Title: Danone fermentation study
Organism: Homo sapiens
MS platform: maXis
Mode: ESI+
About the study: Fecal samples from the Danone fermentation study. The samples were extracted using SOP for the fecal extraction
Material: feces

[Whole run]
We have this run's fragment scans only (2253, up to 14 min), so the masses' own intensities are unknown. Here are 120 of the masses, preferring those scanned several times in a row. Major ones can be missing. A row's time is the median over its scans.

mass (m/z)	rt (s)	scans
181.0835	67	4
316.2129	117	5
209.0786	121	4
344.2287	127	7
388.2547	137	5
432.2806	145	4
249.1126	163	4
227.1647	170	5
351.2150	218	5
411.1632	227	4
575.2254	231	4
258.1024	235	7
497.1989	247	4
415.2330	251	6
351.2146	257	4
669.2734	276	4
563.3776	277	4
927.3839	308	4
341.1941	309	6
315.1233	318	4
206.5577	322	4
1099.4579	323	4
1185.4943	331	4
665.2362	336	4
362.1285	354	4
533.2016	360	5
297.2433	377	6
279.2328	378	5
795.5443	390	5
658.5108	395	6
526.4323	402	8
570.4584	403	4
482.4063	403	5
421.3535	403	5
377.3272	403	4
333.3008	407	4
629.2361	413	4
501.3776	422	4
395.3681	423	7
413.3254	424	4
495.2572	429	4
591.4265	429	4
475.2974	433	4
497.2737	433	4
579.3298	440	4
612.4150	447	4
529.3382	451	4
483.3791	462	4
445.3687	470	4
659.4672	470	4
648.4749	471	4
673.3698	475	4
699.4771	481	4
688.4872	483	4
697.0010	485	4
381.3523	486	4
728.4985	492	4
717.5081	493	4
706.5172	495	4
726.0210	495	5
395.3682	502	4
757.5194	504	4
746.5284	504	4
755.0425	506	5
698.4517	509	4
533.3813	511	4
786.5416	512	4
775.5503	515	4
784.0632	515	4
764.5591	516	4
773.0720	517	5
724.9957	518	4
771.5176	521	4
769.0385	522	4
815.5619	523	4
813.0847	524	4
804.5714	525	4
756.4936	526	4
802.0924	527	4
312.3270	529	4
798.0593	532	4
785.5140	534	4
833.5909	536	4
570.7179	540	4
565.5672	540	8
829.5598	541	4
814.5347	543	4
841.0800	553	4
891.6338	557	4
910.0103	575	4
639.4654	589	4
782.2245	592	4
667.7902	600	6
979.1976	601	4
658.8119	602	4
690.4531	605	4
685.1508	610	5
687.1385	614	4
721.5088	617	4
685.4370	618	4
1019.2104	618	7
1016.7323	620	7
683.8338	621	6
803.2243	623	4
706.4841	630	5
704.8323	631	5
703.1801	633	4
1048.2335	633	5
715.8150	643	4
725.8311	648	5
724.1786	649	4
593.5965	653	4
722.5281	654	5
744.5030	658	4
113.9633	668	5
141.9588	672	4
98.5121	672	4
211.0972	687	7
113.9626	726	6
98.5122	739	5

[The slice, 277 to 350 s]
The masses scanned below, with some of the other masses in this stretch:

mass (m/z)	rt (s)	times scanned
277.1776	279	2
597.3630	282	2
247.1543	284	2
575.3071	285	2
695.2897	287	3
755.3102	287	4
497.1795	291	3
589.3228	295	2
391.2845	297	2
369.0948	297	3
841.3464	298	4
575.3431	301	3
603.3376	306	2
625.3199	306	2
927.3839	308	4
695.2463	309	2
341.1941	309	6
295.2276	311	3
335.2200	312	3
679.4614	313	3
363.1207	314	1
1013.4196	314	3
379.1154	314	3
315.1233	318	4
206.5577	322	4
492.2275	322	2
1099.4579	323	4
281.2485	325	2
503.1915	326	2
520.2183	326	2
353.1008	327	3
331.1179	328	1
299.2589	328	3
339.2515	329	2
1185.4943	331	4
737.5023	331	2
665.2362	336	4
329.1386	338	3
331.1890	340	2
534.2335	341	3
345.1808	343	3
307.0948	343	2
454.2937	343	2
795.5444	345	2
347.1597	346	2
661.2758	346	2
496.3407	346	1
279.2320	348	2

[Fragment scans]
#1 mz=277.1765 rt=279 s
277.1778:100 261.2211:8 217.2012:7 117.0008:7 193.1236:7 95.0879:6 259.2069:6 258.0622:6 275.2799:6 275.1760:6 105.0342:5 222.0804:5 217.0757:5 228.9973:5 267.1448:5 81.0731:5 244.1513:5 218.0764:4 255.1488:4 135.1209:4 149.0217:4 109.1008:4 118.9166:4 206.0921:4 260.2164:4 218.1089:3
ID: Ion formula probably C15H26NaO3+. This scan alone may not settle the call.

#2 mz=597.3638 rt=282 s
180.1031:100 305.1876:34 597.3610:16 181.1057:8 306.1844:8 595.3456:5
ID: Ion formula C33H49N4O6+; adduct and structure open.

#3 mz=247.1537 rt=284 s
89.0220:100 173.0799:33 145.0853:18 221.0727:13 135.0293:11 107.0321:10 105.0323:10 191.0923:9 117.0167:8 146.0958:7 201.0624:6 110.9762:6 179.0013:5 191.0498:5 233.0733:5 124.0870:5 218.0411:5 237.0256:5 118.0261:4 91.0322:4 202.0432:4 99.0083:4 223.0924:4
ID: Ion formula probably C12H23O5+. This scan alone may not settle the call.

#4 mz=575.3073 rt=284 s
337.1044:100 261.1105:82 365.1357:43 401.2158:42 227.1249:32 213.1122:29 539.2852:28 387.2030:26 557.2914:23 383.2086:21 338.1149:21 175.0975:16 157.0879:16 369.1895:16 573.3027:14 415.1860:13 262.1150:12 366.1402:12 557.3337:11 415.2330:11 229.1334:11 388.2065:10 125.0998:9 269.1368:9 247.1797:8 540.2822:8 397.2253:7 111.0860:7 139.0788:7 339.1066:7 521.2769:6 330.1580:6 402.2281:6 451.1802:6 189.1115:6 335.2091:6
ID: Ion formula probably C28H47O12+. This scan alone may not settle the call.

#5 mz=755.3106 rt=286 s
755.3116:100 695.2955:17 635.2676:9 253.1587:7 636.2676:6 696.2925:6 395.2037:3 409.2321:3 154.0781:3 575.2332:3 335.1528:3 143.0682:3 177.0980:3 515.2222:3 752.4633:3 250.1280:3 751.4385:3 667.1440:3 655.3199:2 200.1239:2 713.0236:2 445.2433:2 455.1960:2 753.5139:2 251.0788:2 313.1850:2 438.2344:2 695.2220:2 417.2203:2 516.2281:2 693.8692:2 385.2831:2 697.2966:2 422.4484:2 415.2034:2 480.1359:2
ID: Ion formula probably C34H52NaO17+. This scan alone may not settle the call.

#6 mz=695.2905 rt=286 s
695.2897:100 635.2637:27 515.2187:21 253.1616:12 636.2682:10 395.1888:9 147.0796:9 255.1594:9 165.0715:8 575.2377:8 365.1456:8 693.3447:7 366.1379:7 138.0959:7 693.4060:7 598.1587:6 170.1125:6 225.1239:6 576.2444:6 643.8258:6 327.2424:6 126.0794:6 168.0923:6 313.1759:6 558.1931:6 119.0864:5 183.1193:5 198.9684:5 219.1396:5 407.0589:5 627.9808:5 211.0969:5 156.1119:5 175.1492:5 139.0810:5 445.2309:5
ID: Ion formula C32H48NaO15+; adduct and structure open. This scan alone may not settle the call.

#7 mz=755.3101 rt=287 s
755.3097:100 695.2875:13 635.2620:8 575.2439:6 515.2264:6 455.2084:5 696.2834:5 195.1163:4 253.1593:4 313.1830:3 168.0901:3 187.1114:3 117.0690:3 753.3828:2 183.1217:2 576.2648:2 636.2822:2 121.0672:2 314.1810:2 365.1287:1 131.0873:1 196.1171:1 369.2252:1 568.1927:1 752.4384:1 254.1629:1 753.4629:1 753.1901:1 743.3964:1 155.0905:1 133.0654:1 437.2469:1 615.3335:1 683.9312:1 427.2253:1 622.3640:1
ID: Ion formula probably C34H52NaO17+. This scan alone may not settle the call.
Peak formulas, by exact mass: 755.3097: precursor; 695.2875: C32H48NaO15+ (C2H4O2 lost); 575.2439: C28H40NaO11+; 515.2264: C26H36NaO9+; 455.2084: C17H36NaO12+; 253.1593: C18H21O+; 195.1163: C15H15+; 187.1114: C13H15O+; 133.0654: C9H9O+; 117.0690: C9H9+

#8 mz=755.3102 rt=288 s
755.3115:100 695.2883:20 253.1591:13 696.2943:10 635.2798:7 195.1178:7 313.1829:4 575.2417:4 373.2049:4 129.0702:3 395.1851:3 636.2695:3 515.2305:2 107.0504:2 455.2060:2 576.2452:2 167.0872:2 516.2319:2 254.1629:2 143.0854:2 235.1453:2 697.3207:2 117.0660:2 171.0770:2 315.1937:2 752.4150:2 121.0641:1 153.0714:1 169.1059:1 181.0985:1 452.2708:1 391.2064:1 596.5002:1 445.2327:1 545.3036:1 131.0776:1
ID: Ion formula C34H52NaO17+; adduct and structure open. This scan alone may not settle the call.
Peak formulas, by exact mass: 755.3115: precursor; 695.2883: C32H48NaO15+ (C2H4O2 lost); 455.2060: C24H32NaO7+; 395.1851: C24H27O5+; 373.2049: C15H33O10+; 253.1591: C18H21O+; 171.0770: C10H12NaO+; 143.0854: C11H11+; 129.0702: C10H9+; 121.0641: C8H9O+

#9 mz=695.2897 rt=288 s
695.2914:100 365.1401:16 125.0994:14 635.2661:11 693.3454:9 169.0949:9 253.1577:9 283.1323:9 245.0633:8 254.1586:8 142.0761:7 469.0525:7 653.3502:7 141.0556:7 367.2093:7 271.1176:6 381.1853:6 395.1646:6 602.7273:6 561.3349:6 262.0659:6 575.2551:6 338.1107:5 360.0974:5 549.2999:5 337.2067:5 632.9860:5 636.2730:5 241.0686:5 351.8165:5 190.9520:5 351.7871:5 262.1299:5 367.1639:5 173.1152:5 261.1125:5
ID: Ion formula C32H48NaO15+; adduct and structure open. This scan alone may not settle the call.

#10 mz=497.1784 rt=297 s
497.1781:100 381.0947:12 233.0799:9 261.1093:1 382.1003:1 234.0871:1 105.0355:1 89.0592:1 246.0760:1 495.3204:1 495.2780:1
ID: Ion C25H30NaO9+, likely [M+Na]+ of C25H30O9; structure open.
Peak formulas, by exact mass: 497.1781: precursor; 381.0947: C19H18NaO7+; 261.1093: C13H18NaO4+; 233.0799: C13H13O4+; 89.0592: C4H9O2+

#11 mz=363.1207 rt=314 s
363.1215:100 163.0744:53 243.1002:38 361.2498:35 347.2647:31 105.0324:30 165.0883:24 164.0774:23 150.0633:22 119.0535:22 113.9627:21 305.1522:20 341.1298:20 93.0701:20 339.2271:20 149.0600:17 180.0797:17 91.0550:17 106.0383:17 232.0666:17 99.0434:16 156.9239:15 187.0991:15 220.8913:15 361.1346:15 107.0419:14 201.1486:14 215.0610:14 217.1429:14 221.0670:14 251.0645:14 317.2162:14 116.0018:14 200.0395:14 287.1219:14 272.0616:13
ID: Ion formula probably C20H20NaO5+. Much of the strong signal is not assigned to this ion.

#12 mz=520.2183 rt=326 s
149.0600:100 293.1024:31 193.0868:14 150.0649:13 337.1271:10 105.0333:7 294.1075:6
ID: Ion C26H34NO10+, likely [M+NH4]+ of C26H30O10; structure open.
Peak formulas, by exact mass: 337.1271: C17H21O7+; 293.1024: C15H17O6+; 193.0868: C11H13O3+; 149.0600: C9H9O2+; 105.0333: C7H5O+
Ranked candidates for C26H30O10 [M+NH4]+: O=C(CCC(=O)OCCOCCOC(=O)c1ccccc1)OCCOCCOC(=O)c1ccccc1 (in silico), p=23%; not listed, p=77%

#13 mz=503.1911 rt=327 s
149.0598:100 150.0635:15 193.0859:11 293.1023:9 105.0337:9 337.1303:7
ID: Appears at about the same time as scan 12, and together they fit one molecule, C26H30O10, as [M+NH4]+ there and [M+H]+ here. The ion is then C26H31O10+.
Peak formulas, by exact mass: 293.1023: C15H17O6+; 193.0859: C11H13O3+; 149.0598: C9H9O2+; 105.0337: C7H5O+
Ranked candidates for C26H30O10 [M+H]+: O=C(CCC(=O)OCCOCCOC(=O)c1ccccc1)OCCOCCOC(=O)c1ccccc1 (in silico), p=22%; not listed, p=78%

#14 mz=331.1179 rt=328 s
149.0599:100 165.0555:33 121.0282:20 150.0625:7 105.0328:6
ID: Ion C18H19O6+, likely [M+H]+ of C18H18O6; structure open.
Peak formulas, by exact mass: 149.0599: C9H9O2+; 121.0282: C7H5O2+; 105.0328: C7H5O+
Ranked candidates for C18H18O6 [M+H]+: O=C(OCCOCCOC(=O)c1ccc(O)cc1)c1ccccc1 (in silico), p=17%; O=C(OCCOCCOC(=O)c1ccccc1O)c1ccccc1 (in silico), p=6%; not listed, p=77%

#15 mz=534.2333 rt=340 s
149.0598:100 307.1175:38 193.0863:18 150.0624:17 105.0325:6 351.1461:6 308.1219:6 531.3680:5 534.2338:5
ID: Ion C27H36NO10+, likely [M+NH4]+ of C27H32O10; structure open.
Peak formulas, by exact mass: 534.2338: precursor; 307.1175: C16H19O6+; 193.0863: C11H13O3+; 149.0598: C9H9O2+; 105.0325: C7H5O+
Ranked candidates for C27H32O10 [M+NH4]+: O=C(CCCC(=O)OCCOCCOC(=O)c1ccccc1)OCCOCCOC(=O)c1ccccc1 (in silico), p=20%; not listed, p=80%

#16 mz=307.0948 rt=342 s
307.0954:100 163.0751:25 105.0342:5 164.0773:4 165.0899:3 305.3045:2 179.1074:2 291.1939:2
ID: Ion C17H16NaO4+, likely [M+Na]+ of C17H16O4; structure open.
Peak formulas, by exact mass: 307.0954: precursor; 165.0899: C10H13O2+; 163.0751: C10H11O2+; 105.0342: C7H5O+

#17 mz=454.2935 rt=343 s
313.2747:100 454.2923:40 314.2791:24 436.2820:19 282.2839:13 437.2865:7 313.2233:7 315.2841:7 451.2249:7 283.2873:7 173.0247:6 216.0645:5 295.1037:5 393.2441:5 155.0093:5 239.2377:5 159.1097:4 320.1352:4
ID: Lipid: LPE 16:0 (C21H44NO7P, [M+H]+). Branching and the place of the chain on the backbone are not determined.
Peak formulas, by exact mass: 454.2923: precursor; 436.2820: C21H43NO6P+ (H2O lost); 313.2747: C19H37O3+; 239.2377: C16H31O+; 155.0093: C3H8O5P+

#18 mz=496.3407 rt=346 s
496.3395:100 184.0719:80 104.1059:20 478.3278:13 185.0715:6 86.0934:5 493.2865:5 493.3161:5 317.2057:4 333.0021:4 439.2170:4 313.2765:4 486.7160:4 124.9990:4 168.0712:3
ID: Lipid: LPC 16:0 (C24H50NO7P, [M+H]+).
Peak formulas, by exact mass: 496.3395: precursor; 478.3278: C24H49NO6P+ (H2O lost); 124.9990: C2H6O4P+; 104.1059: C5H14NO+

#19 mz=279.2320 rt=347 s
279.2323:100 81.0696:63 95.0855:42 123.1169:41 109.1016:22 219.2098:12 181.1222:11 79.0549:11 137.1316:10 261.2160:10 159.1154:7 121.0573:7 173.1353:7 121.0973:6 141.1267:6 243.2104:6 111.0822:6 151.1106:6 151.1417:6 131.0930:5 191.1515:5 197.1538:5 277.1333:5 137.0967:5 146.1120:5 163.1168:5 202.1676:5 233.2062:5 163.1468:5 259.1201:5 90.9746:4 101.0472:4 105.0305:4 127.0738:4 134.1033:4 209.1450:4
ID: Ion formula C18H31O2+; adduct and structure open.
Peak formulas, by exact mass: 279.2323: precursor; 243.2104: C18H27+ (2 H2O lost); 219.2098: C16H27+ (C2H4O2 lost); 197.1538: C12H21O2+ (C6H10 lost); 181.1222: C11H17O2+ (C7H14 lost); 151.1106: C10H15O+; 141.1267: C9H17O+; 137.1316: C10H17+; 137.0967: C9H13O+; 123.1169: C9H15+; 109.1016: C8H13+; 95.0855: C7H11+; 81.0696: C6H9+; 79.0549: C6H7+

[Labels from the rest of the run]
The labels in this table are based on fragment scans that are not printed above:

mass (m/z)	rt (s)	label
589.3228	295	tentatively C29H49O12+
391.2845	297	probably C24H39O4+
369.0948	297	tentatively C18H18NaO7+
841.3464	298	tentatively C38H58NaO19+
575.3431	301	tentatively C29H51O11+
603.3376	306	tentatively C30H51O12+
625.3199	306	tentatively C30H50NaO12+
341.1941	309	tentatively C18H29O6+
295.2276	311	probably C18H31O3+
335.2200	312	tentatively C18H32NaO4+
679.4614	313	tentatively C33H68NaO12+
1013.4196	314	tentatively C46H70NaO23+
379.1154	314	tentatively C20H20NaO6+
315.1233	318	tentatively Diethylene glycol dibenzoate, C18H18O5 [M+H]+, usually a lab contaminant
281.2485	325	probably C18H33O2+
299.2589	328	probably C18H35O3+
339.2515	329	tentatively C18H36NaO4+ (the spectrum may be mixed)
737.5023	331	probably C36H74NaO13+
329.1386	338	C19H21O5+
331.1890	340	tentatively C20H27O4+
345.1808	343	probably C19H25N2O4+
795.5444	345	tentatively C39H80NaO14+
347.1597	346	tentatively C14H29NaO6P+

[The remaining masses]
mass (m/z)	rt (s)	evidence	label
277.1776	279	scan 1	tentatively C15H26NaO3+
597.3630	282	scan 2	probably C33H49N4O6+
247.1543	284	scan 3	tentatively C12H23O5+
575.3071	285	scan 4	tentatively C28H47O12+
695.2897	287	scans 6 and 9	probably C32H48NaO15+
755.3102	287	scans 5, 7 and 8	tentatively C34H52NaO17+
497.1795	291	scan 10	probably C25H30O9 [M+Na]+
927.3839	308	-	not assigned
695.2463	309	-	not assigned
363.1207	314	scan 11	tentatively C20H20NaO5+ (the spectrum may be mixed)
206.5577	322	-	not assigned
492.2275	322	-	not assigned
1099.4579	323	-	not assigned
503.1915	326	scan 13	probably C26H30O10 [M+H]+
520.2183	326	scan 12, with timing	probably [M+NH4]+ of the molecule that gives 503.1915 (C26H30O10)
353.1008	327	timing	probably [M+Na]+ of the molecule that gives 331.1179 (C18H18O6)
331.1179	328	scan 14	probably C18H18O6 [M+H]+
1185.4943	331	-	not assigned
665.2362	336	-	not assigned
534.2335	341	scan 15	probably C27H32O10 [M+NH4]+
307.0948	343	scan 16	probably C17H16O4 [M+Na]+
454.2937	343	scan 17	LPE 16:0, C21H44NO7P [M+H]+
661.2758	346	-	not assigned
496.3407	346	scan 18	LPC 16:0, C24H50NO7P [M+H]+
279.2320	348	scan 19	C18H31O2+

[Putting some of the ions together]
- At 326 s, 2 masses probably come from one molecule, C26H30O10: 503.1915 [M+H]+ and 520.2183 [M+NH4]+.
- At 328 s, 2 masses probably come from one molecule, C18H18O6: 331.1179 [M+H]+ and 353.1008 [M+Na]+.